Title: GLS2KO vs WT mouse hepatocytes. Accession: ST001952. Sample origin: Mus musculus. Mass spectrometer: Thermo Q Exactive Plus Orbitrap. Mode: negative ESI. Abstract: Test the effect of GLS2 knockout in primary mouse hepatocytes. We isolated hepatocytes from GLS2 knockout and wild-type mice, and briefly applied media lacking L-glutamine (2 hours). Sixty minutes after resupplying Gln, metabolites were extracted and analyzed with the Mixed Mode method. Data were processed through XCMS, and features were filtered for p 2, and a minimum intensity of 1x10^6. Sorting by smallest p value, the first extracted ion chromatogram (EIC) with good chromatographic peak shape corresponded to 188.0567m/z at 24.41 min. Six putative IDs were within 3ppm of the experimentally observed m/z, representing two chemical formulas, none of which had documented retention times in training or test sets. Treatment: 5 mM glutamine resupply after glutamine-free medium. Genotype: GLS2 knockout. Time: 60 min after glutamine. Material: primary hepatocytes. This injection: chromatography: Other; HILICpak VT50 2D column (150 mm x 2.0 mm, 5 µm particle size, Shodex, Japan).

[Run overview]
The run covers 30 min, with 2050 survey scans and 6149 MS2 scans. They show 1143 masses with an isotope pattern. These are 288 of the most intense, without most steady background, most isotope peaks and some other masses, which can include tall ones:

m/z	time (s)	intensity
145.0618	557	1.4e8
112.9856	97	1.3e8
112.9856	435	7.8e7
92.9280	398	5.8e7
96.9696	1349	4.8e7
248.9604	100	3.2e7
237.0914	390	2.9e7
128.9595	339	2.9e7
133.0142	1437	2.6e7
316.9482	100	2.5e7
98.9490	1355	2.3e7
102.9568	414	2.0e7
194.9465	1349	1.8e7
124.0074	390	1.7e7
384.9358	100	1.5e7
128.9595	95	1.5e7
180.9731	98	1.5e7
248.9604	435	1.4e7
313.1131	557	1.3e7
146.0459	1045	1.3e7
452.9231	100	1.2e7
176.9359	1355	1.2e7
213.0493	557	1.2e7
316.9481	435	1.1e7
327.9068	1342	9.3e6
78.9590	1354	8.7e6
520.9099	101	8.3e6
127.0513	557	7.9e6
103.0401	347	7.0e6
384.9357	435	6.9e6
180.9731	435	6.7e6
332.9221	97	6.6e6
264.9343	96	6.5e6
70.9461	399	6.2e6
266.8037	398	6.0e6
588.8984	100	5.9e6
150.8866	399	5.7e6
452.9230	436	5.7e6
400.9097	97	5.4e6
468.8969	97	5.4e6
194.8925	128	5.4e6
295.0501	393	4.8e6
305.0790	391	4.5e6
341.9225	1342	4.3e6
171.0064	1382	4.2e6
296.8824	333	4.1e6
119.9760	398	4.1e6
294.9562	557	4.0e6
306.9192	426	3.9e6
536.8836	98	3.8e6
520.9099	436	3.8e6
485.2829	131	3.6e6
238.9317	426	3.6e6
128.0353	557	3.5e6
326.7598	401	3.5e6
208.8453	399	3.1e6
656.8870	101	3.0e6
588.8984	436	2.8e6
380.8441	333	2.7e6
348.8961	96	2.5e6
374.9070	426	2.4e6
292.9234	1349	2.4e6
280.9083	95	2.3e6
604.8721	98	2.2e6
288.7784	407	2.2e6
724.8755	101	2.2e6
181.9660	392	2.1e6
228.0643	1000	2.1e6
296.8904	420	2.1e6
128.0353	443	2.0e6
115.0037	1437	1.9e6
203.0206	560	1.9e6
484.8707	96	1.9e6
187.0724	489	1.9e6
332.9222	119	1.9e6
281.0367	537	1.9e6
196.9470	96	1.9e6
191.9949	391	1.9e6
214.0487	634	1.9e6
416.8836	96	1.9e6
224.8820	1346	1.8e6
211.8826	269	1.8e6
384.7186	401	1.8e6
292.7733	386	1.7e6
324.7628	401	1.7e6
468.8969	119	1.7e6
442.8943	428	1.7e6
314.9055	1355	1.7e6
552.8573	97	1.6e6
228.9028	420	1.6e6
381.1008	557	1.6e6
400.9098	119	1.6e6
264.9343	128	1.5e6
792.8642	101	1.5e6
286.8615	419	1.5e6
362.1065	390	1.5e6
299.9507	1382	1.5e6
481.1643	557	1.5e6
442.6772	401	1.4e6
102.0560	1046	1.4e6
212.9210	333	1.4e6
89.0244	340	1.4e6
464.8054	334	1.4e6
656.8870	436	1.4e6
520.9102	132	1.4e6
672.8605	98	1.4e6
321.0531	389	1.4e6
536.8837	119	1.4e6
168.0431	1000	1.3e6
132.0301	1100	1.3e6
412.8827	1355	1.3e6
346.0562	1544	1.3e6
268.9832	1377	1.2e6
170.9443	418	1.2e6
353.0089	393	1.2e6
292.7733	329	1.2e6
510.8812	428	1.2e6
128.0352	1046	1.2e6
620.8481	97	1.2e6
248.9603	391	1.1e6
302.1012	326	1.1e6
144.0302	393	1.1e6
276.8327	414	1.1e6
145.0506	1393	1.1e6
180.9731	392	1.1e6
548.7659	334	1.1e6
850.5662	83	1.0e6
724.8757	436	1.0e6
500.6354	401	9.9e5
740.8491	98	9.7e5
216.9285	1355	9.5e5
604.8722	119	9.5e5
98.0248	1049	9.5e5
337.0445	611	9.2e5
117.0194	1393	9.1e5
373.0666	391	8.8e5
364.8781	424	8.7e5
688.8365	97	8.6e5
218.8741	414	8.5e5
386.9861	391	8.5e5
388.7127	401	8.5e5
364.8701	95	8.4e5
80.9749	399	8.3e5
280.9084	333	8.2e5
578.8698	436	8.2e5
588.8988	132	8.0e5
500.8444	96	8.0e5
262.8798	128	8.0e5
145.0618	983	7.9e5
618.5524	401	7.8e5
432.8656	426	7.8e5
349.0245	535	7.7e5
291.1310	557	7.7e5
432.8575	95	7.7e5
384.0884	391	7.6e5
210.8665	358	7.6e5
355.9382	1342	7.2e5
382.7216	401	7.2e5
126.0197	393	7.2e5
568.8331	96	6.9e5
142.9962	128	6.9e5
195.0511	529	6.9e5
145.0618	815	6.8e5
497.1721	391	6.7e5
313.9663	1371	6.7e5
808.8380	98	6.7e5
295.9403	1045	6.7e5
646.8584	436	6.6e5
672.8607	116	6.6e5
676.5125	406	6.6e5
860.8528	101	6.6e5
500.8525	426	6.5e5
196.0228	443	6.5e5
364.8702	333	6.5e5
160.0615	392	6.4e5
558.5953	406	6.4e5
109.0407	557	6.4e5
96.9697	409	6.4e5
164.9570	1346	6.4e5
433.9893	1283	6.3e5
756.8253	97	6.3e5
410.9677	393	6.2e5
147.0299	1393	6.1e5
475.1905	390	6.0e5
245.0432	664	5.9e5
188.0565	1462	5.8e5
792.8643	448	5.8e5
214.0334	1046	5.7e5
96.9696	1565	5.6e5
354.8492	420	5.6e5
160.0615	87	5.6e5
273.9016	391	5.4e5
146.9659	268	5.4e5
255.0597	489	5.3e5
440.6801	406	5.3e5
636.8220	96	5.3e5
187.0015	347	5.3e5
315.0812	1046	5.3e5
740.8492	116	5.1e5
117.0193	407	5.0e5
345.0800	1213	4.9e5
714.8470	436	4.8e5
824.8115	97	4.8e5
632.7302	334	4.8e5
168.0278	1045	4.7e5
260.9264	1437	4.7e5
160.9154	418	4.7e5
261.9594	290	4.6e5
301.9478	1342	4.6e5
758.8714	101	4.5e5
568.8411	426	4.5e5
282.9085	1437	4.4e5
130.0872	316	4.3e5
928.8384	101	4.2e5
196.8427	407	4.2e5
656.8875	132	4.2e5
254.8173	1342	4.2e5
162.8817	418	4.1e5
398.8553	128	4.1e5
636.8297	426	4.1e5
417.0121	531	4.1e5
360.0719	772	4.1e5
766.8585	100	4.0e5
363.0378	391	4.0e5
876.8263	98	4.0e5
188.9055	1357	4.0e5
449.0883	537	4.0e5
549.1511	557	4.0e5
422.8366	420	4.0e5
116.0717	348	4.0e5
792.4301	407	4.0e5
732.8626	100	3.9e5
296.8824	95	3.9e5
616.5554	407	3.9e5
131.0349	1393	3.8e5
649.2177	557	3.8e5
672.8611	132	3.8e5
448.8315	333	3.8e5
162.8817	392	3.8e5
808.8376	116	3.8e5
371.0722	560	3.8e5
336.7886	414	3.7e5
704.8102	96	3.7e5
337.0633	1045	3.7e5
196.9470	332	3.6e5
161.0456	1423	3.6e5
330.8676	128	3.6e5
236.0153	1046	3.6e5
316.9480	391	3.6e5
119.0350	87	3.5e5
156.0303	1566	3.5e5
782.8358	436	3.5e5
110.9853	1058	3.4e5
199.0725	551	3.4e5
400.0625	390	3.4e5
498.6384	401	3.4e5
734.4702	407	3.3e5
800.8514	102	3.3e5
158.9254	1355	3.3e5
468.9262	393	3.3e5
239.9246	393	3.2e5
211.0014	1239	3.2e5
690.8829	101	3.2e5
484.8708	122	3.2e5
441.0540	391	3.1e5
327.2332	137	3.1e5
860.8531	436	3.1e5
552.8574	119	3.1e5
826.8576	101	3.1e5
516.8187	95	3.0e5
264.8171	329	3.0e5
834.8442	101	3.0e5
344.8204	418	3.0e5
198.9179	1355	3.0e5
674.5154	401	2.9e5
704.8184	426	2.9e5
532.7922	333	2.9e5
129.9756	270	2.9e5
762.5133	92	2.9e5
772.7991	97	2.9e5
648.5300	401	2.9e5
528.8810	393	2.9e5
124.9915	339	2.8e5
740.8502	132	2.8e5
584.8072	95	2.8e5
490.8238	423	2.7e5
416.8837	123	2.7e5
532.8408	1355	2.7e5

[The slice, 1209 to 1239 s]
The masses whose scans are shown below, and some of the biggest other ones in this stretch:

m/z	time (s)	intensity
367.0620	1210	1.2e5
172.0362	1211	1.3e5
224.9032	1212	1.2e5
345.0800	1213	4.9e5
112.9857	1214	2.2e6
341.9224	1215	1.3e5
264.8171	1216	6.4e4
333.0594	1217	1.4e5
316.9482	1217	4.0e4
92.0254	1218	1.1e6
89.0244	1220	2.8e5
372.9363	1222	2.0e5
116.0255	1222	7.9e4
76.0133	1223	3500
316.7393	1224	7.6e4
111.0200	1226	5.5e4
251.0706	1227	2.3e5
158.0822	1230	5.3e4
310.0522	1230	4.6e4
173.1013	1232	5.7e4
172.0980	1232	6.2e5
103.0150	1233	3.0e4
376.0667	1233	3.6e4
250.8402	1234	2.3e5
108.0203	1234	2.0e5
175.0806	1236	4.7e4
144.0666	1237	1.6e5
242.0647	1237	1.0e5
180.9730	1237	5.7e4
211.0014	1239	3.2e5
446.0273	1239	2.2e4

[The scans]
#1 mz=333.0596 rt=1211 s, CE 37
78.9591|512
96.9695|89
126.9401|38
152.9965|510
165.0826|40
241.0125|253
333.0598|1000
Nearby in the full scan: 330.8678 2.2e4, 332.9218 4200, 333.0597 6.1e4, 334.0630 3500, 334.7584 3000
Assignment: C9H18O11P-; most likely C9H19O11P as [M-H]-. No structure assigned.
Peak formulas, by exact mass: 333.0598 C9H18O11P- precursor; 241.0125 C6H10O8P- (C3H8O3 lost); 152.9965 C3H6O5P-; 96.9695 H2O4P-; 78.9591 O3P-
Chance of each structure for C9H19O11P [M-H]-: Glycerylphosphoinositol, O=P(O)(OCC(O)CO)OC1C(O)C(O)C(O)C(O)C1O (38%); O=P(O)(OCC(O)CO)OC1OC(CO)C(O)C(O)C1O (5%); O=P(O)(OC(CO)CO)OC1C(O)C(O)C(O)C(O)C1O (in silico) (3%); not listed (54%)

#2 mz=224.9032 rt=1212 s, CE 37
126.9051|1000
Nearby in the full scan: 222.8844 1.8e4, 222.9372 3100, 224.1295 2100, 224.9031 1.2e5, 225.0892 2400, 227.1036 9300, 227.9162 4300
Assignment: Reads as inorganic or metal-containing ion.

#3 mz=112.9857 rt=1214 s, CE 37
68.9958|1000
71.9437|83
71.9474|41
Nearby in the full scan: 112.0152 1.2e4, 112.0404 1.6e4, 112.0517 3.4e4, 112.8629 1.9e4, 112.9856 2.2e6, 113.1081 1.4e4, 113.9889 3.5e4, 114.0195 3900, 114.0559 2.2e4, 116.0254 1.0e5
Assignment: C2F3O2-; most likely C2HF3O2 as [M-H]-. No structure assigned. Class: Carboxylic acids and derivatives.
Peak formulas, by exact mass: 68.9958 CF3- (CO2 lost)
Chance of each structure for C2HF3O2 [M-H]-: Trifluoroacetic acid, O=C(O)C(F)(F)F (49%); 2,2-difluoro-2-hydroxyacetyl fluoride, O=C(F)C(O)(F)F (5%); 3,3,4-trifluorodioxetane, FC1OOC1(F)F (3%); not listed (43%)

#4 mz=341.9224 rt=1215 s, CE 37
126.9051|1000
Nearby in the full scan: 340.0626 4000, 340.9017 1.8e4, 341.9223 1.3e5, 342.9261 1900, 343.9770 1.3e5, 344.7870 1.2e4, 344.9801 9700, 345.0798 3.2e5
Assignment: Reads as inorganic or metal-containing ion.

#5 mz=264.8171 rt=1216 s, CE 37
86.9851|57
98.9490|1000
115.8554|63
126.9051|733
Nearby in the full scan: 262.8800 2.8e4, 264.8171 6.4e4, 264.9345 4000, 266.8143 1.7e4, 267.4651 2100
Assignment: Reads as inorganic or metal-containing ion.

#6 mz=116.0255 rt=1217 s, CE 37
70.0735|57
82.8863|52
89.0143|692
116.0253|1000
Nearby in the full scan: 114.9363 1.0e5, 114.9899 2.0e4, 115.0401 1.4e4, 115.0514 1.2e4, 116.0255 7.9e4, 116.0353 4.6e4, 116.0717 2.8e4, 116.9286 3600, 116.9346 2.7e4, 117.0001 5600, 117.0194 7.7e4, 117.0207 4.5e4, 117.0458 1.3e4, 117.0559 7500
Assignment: C6H2N3-; most likely C6H3N3 as [M-H]-. No structure assigned.

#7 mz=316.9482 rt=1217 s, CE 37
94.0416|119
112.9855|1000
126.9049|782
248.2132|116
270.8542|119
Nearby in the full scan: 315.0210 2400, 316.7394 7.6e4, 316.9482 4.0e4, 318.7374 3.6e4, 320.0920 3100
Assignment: Reads as inorganic or metal-containing ion. The spectrum may be mixed.

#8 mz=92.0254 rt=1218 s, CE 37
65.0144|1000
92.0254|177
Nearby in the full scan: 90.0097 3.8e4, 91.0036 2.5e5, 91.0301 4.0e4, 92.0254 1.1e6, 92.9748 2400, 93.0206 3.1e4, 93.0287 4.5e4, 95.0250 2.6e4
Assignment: C4H2N3-; most likely C4H3N3 as [M-H]-. No structure assigned.
Peak formulas, by exact mass: 92.0254 C4H2N3- precursor; 65.0144 C3HN2- (HCN lost)
Chance of each structure for C4H3N3 [M-H]-: 2-(aminomethylidene)propanedinitrile, N#CC(C#N)=CN (29%); 2-aminobut-2-enedinitrile, N#CC=C(N)C#N (5%); 1H-pyrazole-4-carbonitrile, N#Cc1cn[nH]c1 (4%); not listed (62%)

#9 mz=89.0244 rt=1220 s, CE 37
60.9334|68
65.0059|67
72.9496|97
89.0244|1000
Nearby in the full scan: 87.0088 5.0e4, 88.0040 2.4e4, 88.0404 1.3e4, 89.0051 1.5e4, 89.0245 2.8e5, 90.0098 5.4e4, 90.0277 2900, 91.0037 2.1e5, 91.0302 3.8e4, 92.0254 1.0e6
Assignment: Tentative composition C3H5O3-.

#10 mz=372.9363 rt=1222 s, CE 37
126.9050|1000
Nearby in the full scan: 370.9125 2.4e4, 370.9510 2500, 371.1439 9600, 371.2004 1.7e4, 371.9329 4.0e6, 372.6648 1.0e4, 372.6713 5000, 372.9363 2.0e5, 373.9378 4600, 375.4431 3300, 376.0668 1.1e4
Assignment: Reads as inorganic or metal-containing ion.

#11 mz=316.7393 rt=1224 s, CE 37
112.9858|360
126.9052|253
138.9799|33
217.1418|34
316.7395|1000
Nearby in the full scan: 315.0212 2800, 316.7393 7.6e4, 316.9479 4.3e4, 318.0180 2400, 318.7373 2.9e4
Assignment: Reads as inorganic or metal-containing ion.

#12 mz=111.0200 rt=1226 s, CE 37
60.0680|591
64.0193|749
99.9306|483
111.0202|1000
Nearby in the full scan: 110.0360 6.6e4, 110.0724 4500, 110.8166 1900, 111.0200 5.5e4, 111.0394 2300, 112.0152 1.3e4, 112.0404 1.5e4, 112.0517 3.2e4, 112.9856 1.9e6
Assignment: The ion is C4H3N2O2-.

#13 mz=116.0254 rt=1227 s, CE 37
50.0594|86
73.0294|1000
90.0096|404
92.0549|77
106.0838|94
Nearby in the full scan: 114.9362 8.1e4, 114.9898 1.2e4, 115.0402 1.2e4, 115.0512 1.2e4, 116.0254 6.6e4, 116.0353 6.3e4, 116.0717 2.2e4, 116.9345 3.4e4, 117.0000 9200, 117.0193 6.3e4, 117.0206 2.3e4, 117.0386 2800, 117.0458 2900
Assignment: The ion is C6H2N3-. A better scan would help confirm this. Some main peaks are unassigned, so the spectrum may be mixed. The spectrum may be mixed.

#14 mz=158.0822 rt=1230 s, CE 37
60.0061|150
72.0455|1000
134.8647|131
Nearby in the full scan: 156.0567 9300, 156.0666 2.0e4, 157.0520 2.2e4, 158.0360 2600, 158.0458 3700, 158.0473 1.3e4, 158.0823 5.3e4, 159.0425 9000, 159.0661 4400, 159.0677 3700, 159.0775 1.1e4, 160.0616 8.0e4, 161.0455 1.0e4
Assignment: C7H12NO3-; most likely C7H13NO3 as [M-H]-. No structure assigned.
Peak formulas, by exact mass: 72.0455 C3H6NO- (C4H6O2 lost)

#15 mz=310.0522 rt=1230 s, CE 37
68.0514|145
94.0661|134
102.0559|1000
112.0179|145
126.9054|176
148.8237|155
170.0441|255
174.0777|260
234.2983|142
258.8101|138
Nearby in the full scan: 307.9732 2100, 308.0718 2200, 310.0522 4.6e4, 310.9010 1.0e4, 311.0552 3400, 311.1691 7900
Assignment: Candidate ion formulas, none certain: C8H12N3O10-, score 0.14.

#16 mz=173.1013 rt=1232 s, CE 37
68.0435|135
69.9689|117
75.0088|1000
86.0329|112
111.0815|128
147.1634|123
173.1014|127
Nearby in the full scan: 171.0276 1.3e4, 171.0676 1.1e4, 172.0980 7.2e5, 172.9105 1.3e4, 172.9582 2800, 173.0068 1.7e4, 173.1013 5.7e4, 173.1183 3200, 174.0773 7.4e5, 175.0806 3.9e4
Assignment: C8H14NO3-; most likely C8H15NO3 as [M-H]-. No structure assigned. What was isolated is the M+1 isotope of that ion.

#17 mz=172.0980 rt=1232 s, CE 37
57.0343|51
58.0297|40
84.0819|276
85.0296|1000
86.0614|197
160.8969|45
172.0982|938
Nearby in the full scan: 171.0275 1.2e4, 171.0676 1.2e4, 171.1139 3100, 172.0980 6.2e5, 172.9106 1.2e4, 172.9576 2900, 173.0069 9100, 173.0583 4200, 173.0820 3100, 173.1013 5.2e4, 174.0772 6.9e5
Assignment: C8H14NO3-; most likely C8H15NO3 as [M-H]-. No structure assigned.
Peak formulas, by exact mass: 172.0982 C8H14NO3- precursor; 86.0614 C4H8NO- (C4H6O2 lost); 85.0296 C4H5O2- (C4H9NO lost); 84.0819 C5H10N- (C3H4O3 lost); 58.0297 C2H4NO-; 57.0343 C3H5O-
Chance of each structure for C8H15NO3 [M-H]-: CC(C)(C(=O)O)N1CCOCC1 (33%); not listed (67%)

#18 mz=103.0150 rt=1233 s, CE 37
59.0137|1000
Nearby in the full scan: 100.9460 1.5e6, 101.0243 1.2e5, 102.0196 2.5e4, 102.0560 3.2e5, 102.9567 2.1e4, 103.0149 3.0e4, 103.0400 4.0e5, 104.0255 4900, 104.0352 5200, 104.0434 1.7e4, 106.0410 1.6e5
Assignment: C2H3N2O3-; most likely C2H4N2O3 as [M-H]-. No structure assigned. The spectrum may be mixed.

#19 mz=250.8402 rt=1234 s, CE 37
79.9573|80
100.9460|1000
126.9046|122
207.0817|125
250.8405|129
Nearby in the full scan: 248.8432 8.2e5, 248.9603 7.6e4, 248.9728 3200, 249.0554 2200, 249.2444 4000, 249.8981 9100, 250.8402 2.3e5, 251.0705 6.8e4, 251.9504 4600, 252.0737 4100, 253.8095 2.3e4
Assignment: Reads as inorganic or metal-containing ion.

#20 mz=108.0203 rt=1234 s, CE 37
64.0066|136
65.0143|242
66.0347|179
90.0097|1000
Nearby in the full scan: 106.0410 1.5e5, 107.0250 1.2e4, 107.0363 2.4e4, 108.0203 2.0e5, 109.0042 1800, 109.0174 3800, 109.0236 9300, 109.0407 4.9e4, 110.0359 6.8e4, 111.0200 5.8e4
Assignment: C4H2N3O-; most likely C4H3N3O as [M-H]-. No structure assigned.
Peak formulas, by exact mass: 90.0097 C4N3- (H2O lost); 65.0143 C3HN2- (HNCO lost); 64.0066 C3N2-•
Chance of each structure for C4H3N3O [M-H]-: 2-[amino(hydroxy)methylidene]propanedinitrile, N#CC(C#N)=C(N)O (20%); N#CCC(C#N)=NO (in silico) (11%); 2-[(hydroxyamino)methylidene]propanedinitrile, N#CC(C#N)=CNO (7%); not listed (62%)

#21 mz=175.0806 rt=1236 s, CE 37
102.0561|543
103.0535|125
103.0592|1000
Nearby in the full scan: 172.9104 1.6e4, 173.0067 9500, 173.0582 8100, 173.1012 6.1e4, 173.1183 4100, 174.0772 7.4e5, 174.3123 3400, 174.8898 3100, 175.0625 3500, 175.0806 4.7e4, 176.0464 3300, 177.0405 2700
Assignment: C8H15O2S-; most likely C8H16O2S as [M-H]-. No structure assigned.
Peak formulas, by exact mass: 103.0592 C5H11S- (C3H4O2 lost)
Chance of each structure for C8H16O2S [M-H]-: 3-(3-methylbutylsulfanyl)propanoic acid, CC(C)CCSCCC(=O)O (18%); 3-pentylsulfanylpropanoic acid, CCCCCSCCC(=O)O (15%); not listed (67%)

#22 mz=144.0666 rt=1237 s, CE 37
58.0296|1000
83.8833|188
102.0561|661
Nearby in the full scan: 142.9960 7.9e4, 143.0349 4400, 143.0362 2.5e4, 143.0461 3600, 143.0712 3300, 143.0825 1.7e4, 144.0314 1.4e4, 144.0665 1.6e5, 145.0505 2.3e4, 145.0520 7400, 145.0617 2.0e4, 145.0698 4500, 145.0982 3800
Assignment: Tentatively 4-acetamidobutanoate, CC(=O)NCCCC(=O)O or a related isomer (C6H11NO3, [M-H]-).
Peak formulas, by exact mass: 102.0561 C4H8NO2- (C2H2O lost); 58.0296 C2H4NO- (C4H6O2 lost)
Chance of each structure for C6H11NO3 [M-H]-: 4-acetamidobutanoate, CC(=O)NCCCC(=O)O (41%); 2-acetamidobutanoic acid, CCC(NC(C)=O)C(=O)O (17%); not listed (42%)

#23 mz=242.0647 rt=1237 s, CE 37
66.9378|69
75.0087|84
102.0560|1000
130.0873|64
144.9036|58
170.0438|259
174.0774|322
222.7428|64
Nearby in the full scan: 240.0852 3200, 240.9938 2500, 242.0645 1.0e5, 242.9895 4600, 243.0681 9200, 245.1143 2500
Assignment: Unassigned.

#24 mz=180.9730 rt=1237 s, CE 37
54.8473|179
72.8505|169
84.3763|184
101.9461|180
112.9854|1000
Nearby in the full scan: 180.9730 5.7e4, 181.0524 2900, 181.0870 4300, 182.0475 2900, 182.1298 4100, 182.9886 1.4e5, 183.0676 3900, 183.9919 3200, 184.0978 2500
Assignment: C3HF3NaO4-; most likely C2HF3O2 as [M-H+HCOONa]-. No structure assigned. Another ion of the same compound would help confirm this.
Peak formulas, by exact mass: 112.9854 C2F3O2- (CHNaO2 lost)

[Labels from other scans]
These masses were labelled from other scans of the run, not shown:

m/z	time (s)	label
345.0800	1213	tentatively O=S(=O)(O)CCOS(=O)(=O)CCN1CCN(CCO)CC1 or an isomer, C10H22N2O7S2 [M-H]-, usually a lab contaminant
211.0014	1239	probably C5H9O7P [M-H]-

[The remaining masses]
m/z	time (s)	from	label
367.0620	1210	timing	probably [M+Na-2H]- of the molecule that gives 345.0800 (tentatively O=S(=O)(O)CCOS(=O)(=O)CCN1CCN(CCO)CC1 or an isomer), usually a lab contaminant
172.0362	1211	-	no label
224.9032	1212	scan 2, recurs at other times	probably an inorganic or metal-containing ion (perhaps background, or a peak's tail)
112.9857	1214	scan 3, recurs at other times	probably C2HF3O2 [M-H]- (perhaps background, or a peak's tail)
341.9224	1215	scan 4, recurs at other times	probably an inorganic or metal-containing ion (perhaps background, or a peak's tail)
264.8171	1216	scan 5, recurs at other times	probably an inorganic or metal-containing ion (perhaps background, or a peak's tail)
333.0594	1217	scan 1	probably C9H19O11P [M-H]-
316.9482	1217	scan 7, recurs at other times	probably an inorganic or metal-containing ion (perhaps background, or a peak's tail)
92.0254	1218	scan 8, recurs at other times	probably C4H3N3 [M-H]- (perhaps background, or a peak's tail)
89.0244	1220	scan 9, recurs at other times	tentatively C3H5O3- (perhaps background, or a peak's tail)
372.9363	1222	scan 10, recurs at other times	probably an inorganic or metal-containing ion (perhaps background, or a peak's tail)
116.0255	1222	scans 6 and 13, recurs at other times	probably C6H3N3 [M-H]- (perhaps background, or a peak's tail)
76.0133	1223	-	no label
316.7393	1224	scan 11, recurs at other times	probably an inorganic or metal-containing ion (perhaps background, or a peak's tail)
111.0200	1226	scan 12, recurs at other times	probably C4H3N2O2- (perhaps background, or a peak's tail)
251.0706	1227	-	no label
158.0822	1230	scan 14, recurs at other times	probably C7H13NO3 [M-H]- (perhaps background, or a peak's tail)
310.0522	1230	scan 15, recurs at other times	no label (perhaps background, or a peak's tail)
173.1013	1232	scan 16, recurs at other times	perhaps an isotope peak of C8H14NO3- (perhaps background, or a peak's tail)
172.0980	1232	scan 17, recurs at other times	probably C8H15NO3 [M-H]- (perhaps background, or a peak's tail)
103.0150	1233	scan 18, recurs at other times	probably C2H4N2O3 [M-H]- (the spectrum may be mixed) (perhaps background, or a peak's tail)
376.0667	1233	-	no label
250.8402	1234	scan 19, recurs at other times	probably an inorganic or metal-containing ion (perhaps background, or a peak's tail)
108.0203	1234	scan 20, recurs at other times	probably C4H3N3O [M-H]- (perhaps background, or a peak's tail)
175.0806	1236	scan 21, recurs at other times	probably C8H16O2S [M-H]- (perhaps background, or a peak's tail)
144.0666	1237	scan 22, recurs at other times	tentatively 4-acetamidobutanoate or an isomer, C6H11NO3 [M-H]- (perhaps background, or a peak's tail)
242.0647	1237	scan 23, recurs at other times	no label (perhaps background, or a peak's tail)
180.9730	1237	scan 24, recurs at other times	probably C2HF3O2 [M-H+HCOONa]- (perhaps background, or a peak's tail)
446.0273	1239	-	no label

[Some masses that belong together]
- At 1213 s, 2 masses probably come from one molecule, tentatively O=S(=O)(O)CCOS(=O)(=O)CCN1CCN(CCO)CC1 or an isomer (C10H22N2O7S2), usually a lab contaminant: 345.0800 [M-H]- and 367.0620 [M+Na-2H]-.